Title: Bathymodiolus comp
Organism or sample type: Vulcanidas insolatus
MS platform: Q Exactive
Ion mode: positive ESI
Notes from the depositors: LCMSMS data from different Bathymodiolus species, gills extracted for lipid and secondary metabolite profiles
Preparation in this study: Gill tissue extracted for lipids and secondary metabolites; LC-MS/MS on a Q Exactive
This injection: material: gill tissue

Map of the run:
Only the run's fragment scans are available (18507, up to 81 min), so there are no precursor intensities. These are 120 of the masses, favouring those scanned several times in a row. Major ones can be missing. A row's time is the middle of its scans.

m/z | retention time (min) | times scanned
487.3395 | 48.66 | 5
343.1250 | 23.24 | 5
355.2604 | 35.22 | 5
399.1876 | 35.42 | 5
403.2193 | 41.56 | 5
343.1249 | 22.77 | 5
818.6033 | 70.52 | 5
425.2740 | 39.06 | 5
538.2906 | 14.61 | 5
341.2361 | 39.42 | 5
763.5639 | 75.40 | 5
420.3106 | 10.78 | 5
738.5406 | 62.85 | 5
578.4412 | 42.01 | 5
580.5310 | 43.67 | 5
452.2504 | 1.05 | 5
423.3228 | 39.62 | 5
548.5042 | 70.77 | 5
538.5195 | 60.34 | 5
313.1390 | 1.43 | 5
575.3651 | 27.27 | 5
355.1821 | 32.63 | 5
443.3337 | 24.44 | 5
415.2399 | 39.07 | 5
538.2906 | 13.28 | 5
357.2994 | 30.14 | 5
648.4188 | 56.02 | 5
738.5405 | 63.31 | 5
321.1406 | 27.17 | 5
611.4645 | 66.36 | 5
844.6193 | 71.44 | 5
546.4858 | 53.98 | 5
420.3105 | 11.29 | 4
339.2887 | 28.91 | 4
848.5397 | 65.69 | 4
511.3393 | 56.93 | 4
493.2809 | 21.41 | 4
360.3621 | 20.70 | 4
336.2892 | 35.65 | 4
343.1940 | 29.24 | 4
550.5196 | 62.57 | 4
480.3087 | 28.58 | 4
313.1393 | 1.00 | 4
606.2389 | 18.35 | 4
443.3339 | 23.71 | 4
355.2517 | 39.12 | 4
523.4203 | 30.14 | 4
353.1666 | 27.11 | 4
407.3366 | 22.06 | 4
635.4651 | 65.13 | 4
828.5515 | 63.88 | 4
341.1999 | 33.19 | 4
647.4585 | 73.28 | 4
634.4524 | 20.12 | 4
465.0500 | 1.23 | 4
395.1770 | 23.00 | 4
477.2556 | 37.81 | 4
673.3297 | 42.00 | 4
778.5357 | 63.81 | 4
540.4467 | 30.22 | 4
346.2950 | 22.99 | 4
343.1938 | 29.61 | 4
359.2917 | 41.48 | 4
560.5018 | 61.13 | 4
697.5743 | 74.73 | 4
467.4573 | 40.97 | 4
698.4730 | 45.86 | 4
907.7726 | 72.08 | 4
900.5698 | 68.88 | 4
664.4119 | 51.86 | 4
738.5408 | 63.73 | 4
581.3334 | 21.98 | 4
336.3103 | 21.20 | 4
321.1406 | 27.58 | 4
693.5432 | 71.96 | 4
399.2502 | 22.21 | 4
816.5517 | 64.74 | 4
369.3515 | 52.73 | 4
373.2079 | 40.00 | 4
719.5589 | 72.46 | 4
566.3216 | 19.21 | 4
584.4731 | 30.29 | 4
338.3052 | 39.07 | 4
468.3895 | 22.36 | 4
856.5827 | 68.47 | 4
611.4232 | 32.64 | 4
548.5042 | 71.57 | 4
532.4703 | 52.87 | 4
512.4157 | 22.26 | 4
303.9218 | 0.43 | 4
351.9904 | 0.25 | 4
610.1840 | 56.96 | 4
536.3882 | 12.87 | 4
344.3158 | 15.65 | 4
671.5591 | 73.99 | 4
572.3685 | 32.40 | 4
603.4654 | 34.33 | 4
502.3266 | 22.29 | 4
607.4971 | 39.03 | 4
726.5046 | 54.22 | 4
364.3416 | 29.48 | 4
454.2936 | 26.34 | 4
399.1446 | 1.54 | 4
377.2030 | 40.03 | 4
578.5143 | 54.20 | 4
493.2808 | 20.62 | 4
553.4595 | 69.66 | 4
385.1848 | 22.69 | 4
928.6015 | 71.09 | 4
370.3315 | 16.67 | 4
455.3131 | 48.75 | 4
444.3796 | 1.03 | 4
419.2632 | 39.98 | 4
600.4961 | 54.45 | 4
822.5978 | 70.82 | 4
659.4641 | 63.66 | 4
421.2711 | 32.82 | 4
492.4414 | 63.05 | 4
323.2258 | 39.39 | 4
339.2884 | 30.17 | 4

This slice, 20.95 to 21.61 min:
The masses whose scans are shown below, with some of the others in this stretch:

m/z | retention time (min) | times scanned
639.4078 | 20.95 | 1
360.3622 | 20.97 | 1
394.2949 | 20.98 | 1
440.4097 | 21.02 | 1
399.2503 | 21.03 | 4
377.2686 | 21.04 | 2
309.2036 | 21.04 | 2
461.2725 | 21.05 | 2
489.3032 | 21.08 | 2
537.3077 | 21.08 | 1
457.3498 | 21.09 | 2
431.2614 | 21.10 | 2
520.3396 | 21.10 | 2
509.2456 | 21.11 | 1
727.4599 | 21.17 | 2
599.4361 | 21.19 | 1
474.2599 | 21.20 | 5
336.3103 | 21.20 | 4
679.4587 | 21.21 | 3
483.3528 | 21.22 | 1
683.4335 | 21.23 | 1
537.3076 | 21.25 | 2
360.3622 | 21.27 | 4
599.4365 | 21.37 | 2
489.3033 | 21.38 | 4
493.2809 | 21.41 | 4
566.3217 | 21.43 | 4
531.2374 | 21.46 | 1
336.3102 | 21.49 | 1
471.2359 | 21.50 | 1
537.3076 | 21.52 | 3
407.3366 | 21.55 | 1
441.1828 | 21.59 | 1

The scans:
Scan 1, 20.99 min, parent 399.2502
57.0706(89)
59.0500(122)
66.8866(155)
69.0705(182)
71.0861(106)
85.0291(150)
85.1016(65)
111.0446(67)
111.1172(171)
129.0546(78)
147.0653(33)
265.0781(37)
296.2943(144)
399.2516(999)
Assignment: Likely formula C23H36O4 ([M+Na]+, ion C23H36NaO4+). Another ion of the same compound would help confirm this. Confidence 0.92.
Fragment ions: 57.0706 C4H9+; 59.0500 C3H7O+; 69.0705 C5H9+; 71.0861 C5H11+; 85.0291 C4H5O2+; 85.1016 C6H13+; 111.0446 C6H7O2+; 111.1172 C8H15+; 129.0546 C6H9O3+; 147.0653 C6H11O4+; 399.2516 C23H36NaO4+ (precursor)

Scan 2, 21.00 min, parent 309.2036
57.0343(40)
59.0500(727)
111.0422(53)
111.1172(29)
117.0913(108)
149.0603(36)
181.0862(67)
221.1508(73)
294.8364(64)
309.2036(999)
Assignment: [M+Na]+ of C16H30O4; best candidate, uncertain: 2,2,4-Trimethyl-1,3-pentadienol diisobutyrate, CC(C)C(=O)OCC(C)(C)C(OC(=O)C(C)C)C(C)C. Confidence 0.52.
Candidates for C16H30O4 [M+Na]+, with the chance of each: 2,2,4-Trimethyl-1,3-pentadienol diisobutyrate, CC(C)C(=O)OCC(C)(C)C(OC(=O)C(C)C)C(C)C 52%; not listed 48%
Fragment ions: 57.0343 C3H5O+; 59.0500 C3H7O+; 111.0422 C4H8NaO2+; 117.0913 C6H13O2+; 309.2036 C16H30NaO4+ (precursor)

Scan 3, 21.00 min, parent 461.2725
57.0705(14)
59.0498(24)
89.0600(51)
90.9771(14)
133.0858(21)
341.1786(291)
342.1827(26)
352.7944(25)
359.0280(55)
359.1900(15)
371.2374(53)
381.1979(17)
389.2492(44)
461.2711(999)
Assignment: Best ion formula, uncertain: C21H42NaO9+. This scan alone may not settle the call.

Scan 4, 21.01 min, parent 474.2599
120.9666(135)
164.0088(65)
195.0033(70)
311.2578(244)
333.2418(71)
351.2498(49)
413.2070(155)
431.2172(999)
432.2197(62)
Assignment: Tentatively the lipid LPE 16:1 (C21H42NO7P, [M+Na]+). Confidence 0.52.
Fragment ions: 164.0088 C2H8NNaO4P+; 195.0033 C3H9NaO6P+; 311.2578 C17H36NaO3+; 333.2418 C19H34NaO3+; 413.2070 C19H35NaO6P+ loss of C2H7NO; 431.2172 C19H37NaO7P+ loss of C2H5N

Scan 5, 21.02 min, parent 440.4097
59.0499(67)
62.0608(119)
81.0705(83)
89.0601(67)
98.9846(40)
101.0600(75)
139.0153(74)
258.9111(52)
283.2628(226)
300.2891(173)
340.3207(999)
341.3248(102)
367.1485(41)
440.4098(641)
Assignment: Likely formula C27H53NO3 ([M+H]+, ion C27H54NO3+).

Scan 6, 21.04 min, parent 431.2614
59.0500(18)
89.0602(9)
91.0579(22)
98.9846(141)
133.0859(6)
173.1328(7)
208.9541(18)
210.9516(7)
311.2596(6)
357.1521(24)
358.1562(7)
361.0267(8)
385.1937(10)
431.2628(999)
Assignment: Likely formula C20H40O8 ([M+Na]+, ion C20H40NaO8+). Confidence 0.89. Class: Carboxylic acids and derivatives. Another ion of the same compound would help confirm this.
Fragment ions: 59.0500 C3H7O+; 89.0602 C4H9O2+; 133.0859 C6H13O3+; 173.1328 C13H17+; 311.2596 C19H35O3+; 431.2628 C20H40NaO8+ (precursor)

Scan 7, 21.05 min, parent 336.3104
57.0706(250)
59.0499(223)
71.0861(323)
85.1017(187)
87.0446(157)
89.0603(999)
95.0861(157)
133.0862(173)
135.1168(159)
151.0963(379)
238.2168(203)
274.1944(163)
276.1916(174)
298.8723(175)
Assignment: Best ion formula, uncertain: C18H42NO4+. Confidence 0.86. Class: Organooxygen compounds.
Fragment ions: 57.0706 C4H9+; 59.0499 C3H7O+; 71.0861 C5H11+; 85.1017 C6H13+; 87.0446 C4H7O2+; 95.0861 C7H11+; 135.1168 C10H15+; 151.0963 C6H15O4+; 238.2168 C15H28NO+

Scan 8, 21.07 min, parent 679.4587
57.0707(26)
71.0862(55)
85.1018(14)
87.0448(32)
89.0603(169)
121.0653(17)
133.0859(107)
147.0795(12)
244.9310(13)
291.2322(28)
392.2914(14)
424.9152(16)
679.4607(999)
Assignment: [M+Na]+ of C33H68O12; best candidate, uncertain: PPG (11), CC(O)COC(C)COC(C)COC(C)COC(C)COC(C)COC(C)COC(C)COC(C)COC(C)COC(C)CO. Another ion of the same compound would help confirm this. Confidence 0.57.
Fragment ions: 57.0707 C4H9+; 71.0862 C5H11+; 85.1018 C6H13+; 87.0448 C4H7O2+; 89.0603 C4H9O2+; 121.0653 C8H9O+; 133.0859 C6H13O3+; 291.2322 C19H31O2+; 679.4607 C33H68NaO12+ (precursor)

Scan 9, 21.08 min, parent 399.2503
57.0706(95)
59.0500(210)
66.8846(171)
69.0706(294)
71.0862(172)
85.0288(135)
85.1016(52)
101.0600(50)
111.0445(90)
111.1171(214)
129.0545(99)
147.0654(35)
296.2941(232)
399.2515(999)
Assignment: Probably MG 20:5, C23H36O4, as [M+Na]+. Another ion of the same compound would help confirm this. Confidence 0.71.
Fragment ions: 57.0706 C4H9+; 59.0500 C3H7O+; 69.0706 C5H9+; 71.0862 C5H11+; 85.0288 C4H5O2+; 85.1016 C6H13+; 101.0600 C5H9O2+; 111.0445 C6H7O2+; 111.1171 C8H15+; 129.0545 C6H9O3+; 147.0654 C6H11O4+; 399.2515 C23H36NaO4+ (precursor)

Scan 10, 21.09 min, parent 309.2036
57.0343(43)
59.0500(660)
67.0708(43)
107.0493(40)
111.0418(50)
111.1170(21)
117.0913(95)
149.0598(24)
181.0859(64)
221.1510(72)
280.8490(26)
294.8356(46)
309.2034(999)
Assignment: [M+Na]+ of C16H30O4; best candidate, uncertain: 2,2,4-Trimethyl-1,3-pentadienol diisobutyrate, CC(C)C(=O)OCC(C)(C)C(OC(=O)C(C)C)C(C)C. Confidence 0.52.
Candidates for C16H30O4 [M+Na]+, with the chance of each: 2,2,4-Trimethyl-1,3-pentadienol diisobutyrate, CC(C)C(=O)OCC(C)(C)C(OC(=O)C(C)C)C(C)C 52%; not listed 48%
Fragment ions: 57.0343 C3H5O+; 59.0500 C3H7O+; 107.0493 C7H7O+; 111.0418 C4H8NaO2+; 117.0913 C6H13O2+; 221.1510 C12H22NaO2+ loss of C4H8O2; 309.2034 C16H30NaO4+ (precursor)

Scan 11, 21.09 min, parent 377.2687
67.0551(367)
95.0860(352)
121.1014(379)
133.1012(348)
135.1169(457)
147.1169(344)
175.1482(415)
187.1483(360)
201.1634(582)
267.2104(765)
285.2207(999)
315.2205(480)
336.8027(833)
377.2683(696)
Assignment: Comes out with scan 9, and the two masses fit one molecule, C23H36O4, as [M+Na]+ there and [M+H]+ here. The ion is then C23H37O4+.
Fragment ions: 67.0551 C5H7+; 95.0860 C7H11+; 121.1014 C9H13+; 133.1012 C10H13+; 135.1169 C10H15+; 147.1169 C11H15+; 175.1482 C13H19+; 187.1483 C14H19+; 377.2683 C23H37O4+ (precursor)

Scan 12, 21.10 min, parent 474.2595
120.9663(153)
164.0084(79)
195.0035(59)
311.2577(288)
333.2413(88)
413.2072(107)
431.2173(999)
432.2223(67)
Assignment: Tentatively the lipid LPE 16:1 (C21H42NO7P, [M+Na]+). Confidence 0.52.
Fragment ions: 164.0084 C2H8NNaO4P+; 195.0035 C3H9NaO6P+; 311.2577 C17H36NaO3+; 333.2413 C19H34NaO3+; 413.2072 C19H35NaO6P+ loss of C2H7NO; 431.2173 C19H37NaO7P+ loss of C2H5N

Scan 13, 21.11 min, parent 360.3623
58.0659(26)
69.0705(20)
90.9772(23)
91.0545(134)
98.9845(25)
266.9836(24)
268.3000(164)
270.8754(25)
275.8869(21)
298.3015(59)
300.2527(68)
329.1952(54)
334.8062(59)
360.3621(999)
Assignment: The ion is C25H46N+.

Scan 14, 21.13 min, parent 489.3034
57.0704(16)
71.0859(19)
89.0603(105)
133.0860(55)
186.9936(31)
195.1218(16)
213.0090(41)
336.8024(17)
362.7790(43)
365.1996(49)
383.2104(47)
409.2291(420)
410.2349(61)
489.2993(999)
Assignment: Low-mass fragments fit 133.0860 C6H13O3+, 89.0603 C4H9O2+. Commonly read as 89.0603 (polyethylene glycol unit), though other structures fit. No formula scored well. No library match.

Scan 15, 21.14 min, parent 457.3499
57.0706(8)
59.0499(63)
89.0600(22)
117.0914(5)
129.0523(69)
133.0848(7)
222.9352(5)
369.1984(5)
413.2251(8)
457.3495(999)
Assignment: Low-mass fragments fit 117.0914 C6H13O2+, 89.0600 C4H9O2+. Commonly read as 89.0600 (polyethylene glycol unit), though other structures fit. No formula scored well. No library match.

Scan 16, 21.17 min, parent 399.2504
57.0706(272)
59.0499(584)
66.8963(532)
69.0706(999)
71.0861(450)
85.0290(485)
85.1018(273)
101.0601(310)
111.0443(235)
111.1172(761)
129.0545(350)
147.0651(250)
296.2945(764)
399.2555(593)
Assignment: Tentatively the lipid MG 20:5 (C23H36O4, [M+Na]+). Another ion of the same compound would help confirm this. Confidence 0.68.
Fragment ions: 57.0706 C4H9+; 59.0499 C3H7O+; 69.0706 C5H9+; 71.0861 C5H11+; 85.0290 C4H5O2+; 85.1018 C6H13+; 101.0601 C5H9O2+; 111.0443 C6H7O2+; 111.1172 C8H15+; 129.0545 C6H9O3+; 147.0651 C6H11O4+; 399.2555 C23H36NaO4+ (precursor)

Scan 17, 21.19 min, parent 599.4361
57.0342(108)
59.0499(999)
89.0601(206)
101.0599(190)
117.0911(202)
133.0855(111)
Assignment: [M+H]+ of C30H62O11; a weak lead is CC(O)COC(C)COC(C)COC(C)COC(C)COCC(C)OCC(C)OCC(C)OCC(C)OCC(C)O or something close to it. Confidence 0.52. Class: Organooxygen compounds.
Fragment ions: 57.0342 C3H5O+; 59.0499 C3H7O+; 89.0601 C4H9O2+; 101.0599 C5H9O2+; 117.0911 C6H13O2+; 133.0855 C6H13O3+

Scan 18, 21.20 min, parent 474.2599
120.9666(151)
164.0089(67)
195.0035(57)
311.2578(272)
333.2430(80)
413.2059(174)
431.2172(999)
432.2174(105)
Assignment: Tentatively the lipid LPE 16:1 (C21H42NO7P, [M+Na]+). Confidence 0.52.
Fragment ions: 164.0089 C2H8NNaO4P+; 195.0035 C3H9NaO6P+; 431.2172 C19H37NaO7P+ loss of C2H5N

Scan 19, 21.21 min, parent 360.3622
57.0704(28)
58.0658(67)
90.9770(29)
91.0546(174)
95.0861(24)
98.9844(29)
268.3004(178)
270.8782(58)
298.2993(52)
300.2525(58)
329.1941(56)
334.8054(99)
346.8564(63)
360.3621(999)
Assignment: Likely Cetalkonium, CCCCCCCCCCCCCCCC[N+](C)(C)Cc1ccccc1 or a close isomer (C25H46N, [M]+). Confidence 0.80. Class: Benzene and substituted derivatives.
Fragment ions: 57.0704 C4H9+; 58.0658 C3H8N+; 91.0546 C7H7+; 95.0861 C7H11+; 268.3004 C18H38N+ loss of C7H8; 360.3621 C25H46N+ (precursor)

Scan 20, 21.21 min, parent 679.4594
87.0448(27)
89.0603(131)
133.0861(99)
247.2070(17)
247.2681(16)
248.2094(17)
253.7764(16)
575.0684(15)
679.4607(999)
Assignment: [M+Na]+ of C33H68O12; best candidate, uncertain: PPG (11), CC(O)COC(C)COC(C)COC(C)COC(C)COC(C)COC(C)COC(C)COC(C)COC(C)COC(C)CO. Confidence 0.63. Class: Organooxygen compounds. Another ion of the same compound would help confirm this.
Fragment ions: 87.0448 C4H7O2+; 89.0603 C4H9O2+; 133.0861 C6H13O3+; 247.2070 C17H27O+; 679.4607 C33H68NaO12+ (precursor)

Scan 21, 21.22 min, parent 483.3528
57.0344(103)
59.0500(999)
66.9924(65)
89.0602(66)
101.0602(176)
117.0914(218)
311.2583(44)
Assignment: [M+H]+ of C24H50O9; best candidate, uncertain: PPG (8), CC(O)COC(C)COC(C)COC(C)COC(C)COC(C)COC(C)COC(C)CO. Confidence 0.58. Class: Organooxygen compounds.
Candidates for C24H50O9 [M+H]+, with the chance of each: PPG (8), CC(O)COC(C)COC(C)COC(C)COC(C)COC(C)COC(C)COC(C)CO 58%; not listed 42%
Fragment ions: 57.0344 C3H5O+; 59.0500 C3H7O+; 89.0602 C4H9O2+; 101.0602 C5H9O2+; 117.0914 C6H13O2+

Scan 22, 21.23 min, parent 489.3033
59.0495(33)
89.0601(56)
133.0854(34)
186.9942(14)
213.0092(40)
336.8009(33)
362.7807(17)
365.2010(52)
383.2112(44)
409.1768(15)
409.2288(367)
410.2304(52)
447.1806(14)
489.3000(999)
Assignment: Low-mass fragments fit 89.0601 C4H9O2+, 59.0495 C3H7O+. Commonly read as 89.0601 (polyethylene glycol unit), though other structures fit. No formula scored well. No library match.

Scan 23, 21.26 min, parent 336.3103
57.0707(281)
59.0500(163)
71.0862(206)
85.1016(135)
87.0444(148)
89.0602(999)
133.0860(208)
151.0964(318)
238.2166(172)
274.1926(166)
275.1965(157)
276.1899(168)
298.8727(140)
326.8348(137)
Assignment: [M+NH4]+ of C18H38O4; a weak lead is Triethylene Glycol Monododecyl Ether, CCCCCCCCCCCCOCCOCCOCCO or something close to it. Confidence 0.67. Class: Organooxygen compounds.
Candidates for C18H38O4 [M+NH4]+, with the chance of each: Triethylene Glycol Monododecyl Ether, CCCCCCCCCCCCOCCOCCOCCO 45%; not listed 55%
Fragment ions: 57.0707 C4H9+; 59.0500 C3H7O+; 71.0862 C5H11+; 85.1016 C6H13+; 87.0444 C4H7O2+; 151.0964 C6H15O4+; 238.2166 C15H28NO+

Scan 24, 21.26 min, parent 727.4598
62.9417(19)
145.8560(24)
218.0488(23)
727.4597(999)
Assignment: Best ion formula, uncertain: C37H68NaO12+. Another ion of the same compound would help confirm this.

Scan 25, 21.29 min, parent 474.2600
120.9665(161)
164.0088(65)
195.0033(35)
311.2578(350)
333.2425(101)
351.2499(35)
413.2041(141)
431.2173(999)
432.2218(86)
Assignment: Tentatively the lipid LPE 16:1 (C21H42NO7P, [M+Na]+). Confidence 0.52.
Fragment ions: 164.0088 C2H8NNaO4P+; 431.2173 C19H37NaO7P+ loss of C2H5N

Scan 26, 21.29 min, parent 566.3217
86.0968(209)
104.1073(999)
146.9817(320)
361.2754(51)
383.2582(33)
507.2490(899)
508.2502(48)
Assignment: Probably LPC 20:4, C28H50NO7P, as [M+Na]+. Confidence 0.89.
Fragment ions: 86.0968 C5H12N+; 104.1073 C5H14NO+; 146.9817 C2H5NaO4P+; 361.2754 C23H37O3+; 507.2490 C25H41NaO7P+ loss of C3H9N

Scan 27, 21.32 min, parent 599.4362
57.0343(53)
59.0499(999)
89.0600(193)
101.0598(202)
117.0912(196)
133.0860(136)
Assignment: [M+H]+ of C30H62O11; a weak lead is CC(O)COC(C)COC(C)COC(C)COC(C)COCC(C)OCC(C)OCC(C)OCC(C)OCC(C)O or something close to it. Confidence 0.52. Class: Organooxygen compounds.
Fragment ions: 57.0343 C3H5O+; 59.0499 C3H7O+; 89.0600 C4H9O2+; 101.0598 C5H9O2+; 117.0912 C6H13O2+; 133.0860 C6H13O3+

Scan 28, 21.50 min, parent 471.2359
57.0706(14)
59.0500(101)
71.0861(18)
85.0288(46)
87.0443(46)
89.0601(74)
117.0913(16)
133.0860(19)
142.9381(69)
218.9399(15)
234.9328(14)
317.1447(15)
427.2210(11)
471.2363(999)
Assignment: Low-mass fragments fit 133.0860 C6H13O3+, 117.0913 C6H13O2+, 89.0601 C4H9O2+, 87.0443 C4H7O2+, 85.0288 C4H5O2+, 71.0861 C5H11+, 57.0706 C4H9+. Commonly read as 133.0860 (polyethylene glycol unit), 89.0601 (polyethylene glycol unit), though other structures fit. No formula scored well. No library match.

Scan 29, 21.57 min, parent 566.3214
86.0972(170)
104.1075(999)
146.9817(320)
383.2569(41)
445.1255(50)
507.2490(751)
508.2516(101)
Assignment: Probably LPC 20:4, C28H50NO7P, as [M+Na]+. Confidence 0.87.
Fragment ions: 86.0972 C5H12N+; 104.1075 C5H14NO+; 146.9817 C2H5NaO4P+; 507.2490 C25H41NaO7P+ loss of C3H9N

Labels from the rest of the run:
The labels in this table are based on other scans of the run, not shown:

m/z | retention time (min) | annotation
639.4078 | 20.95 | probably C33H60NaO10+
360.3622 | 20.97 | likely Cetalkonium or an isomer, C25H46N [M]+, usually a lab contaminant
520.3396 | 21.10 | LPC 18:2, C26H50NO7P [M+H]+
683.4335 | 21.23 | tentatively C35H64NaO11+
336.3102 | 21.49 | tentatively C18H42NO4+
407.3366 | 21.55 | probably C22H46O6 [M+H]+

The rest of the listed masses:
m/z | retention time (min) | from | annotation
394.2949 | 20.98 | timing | probably [M+NH4]+ of the molecule that gives 399.2503 (likely MG 20:5)
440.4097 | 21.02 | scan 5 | probably C27H53NO3 [M+H]+
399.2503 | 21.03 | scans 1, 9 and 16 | likely MG 20:5, C23H36O4 [M+Na]+
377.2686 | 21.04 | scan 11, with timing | probably [M+H]+ of the molecule that gives 399.2503 (likely MG 20:5)
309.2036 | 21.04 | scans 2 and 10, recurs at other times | tentatively 2,2,4-Trimethyl-1,3-pentadienol diisobutyrate, C16H30O4 [M+Na]+, usually a lab contaminant (perhaps background, or a peak's tail)
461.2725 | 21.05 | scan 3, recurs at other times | tentatively C21H42NaO9+ (perhaps background, or a peak's tail)
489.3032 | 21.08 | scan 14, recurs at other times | no label (perhaps background, or a peak's tail)
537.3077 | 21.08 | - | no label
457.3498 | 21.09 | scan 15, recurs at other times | no label (perhaps background, or a peak's tail)
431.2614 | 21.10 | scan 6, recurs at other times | probably C20H40O8 [M+Na]+ (perhaps background, or a peak's tail)
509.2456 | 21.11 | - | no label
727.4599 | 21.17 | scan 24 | tentatively C37H68NaO12+
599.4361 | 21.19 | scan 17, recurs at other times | tentatively CC(O)COC(C)COC(C)COC(C)COC(C)COCC(C)OCC(C)OCC(C)OCC(C)OCC(C)O or an isomer, C30H62O11 [M+H]+, usually a lab contaminant (perhaps background, or a peak's tail)
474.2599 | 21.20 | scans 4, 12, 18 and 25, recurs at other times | tentatively LPE 16:1, C21H42NO7P [M+Na]+ (perhaps background, or a peak's tail)
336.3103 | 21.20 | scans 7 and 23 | tentatively Triethylene Glycol Monododecyl Ether or an isomer, C18H38O4 [M+NH4]+, usually a lab contaminant
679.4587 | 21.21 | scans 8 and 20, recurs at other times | tentatively PPG (11), C33H68O12 [M+Na]+, usually a lab contaminant (perhaps background, or a peak's tail)
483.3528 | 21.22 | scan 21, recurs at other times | tentatively PPG (8), C24H50O9 [M+H]+, usually a lab contaminant (perhaps background, or a peak's tail)
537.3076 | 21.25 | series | likely a PEG-type polymer or detergent, one of a series with steps of C2H4O
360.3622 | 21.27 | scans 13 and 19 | likely Cetalkonium or an isomer, C25H46N [M]+, usually a lab contaminant
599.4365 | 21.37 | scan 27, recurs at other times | tentatively CC(O)COC(C)COC(C)COC(C)COC(C)COCC(C)OCC(C)OCC(C)OCC(C)OCC(C)O or an isomer, C30H62O11 [M+H]+, usually a lab contaminant (perhaps background, or a peak's tail)
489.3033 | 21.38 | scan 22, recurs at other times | no label (perhaps background, or a peak's tail)
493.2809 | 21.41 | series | likely a PEG-type polymer or detergent, one of a series with steps of C2H4O
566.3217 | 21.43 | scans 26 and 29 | likely LPC 20:4, C28H50NO7P [M+Na]+
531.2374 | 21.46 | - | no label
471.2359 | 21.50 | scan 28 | no label
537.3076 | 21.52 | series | likely a PEG-type polymer or detergent, one of a series with steps of C2H4O
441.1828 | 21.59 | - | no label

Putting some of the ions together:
- At 21.03 min, 3 masses probably come from one molecule, likely MG 20:5 (C23H36O4): 399.2503 [M+Na]+, 377.2686 [M+H]+ and 394.2949 [M+NH4]+.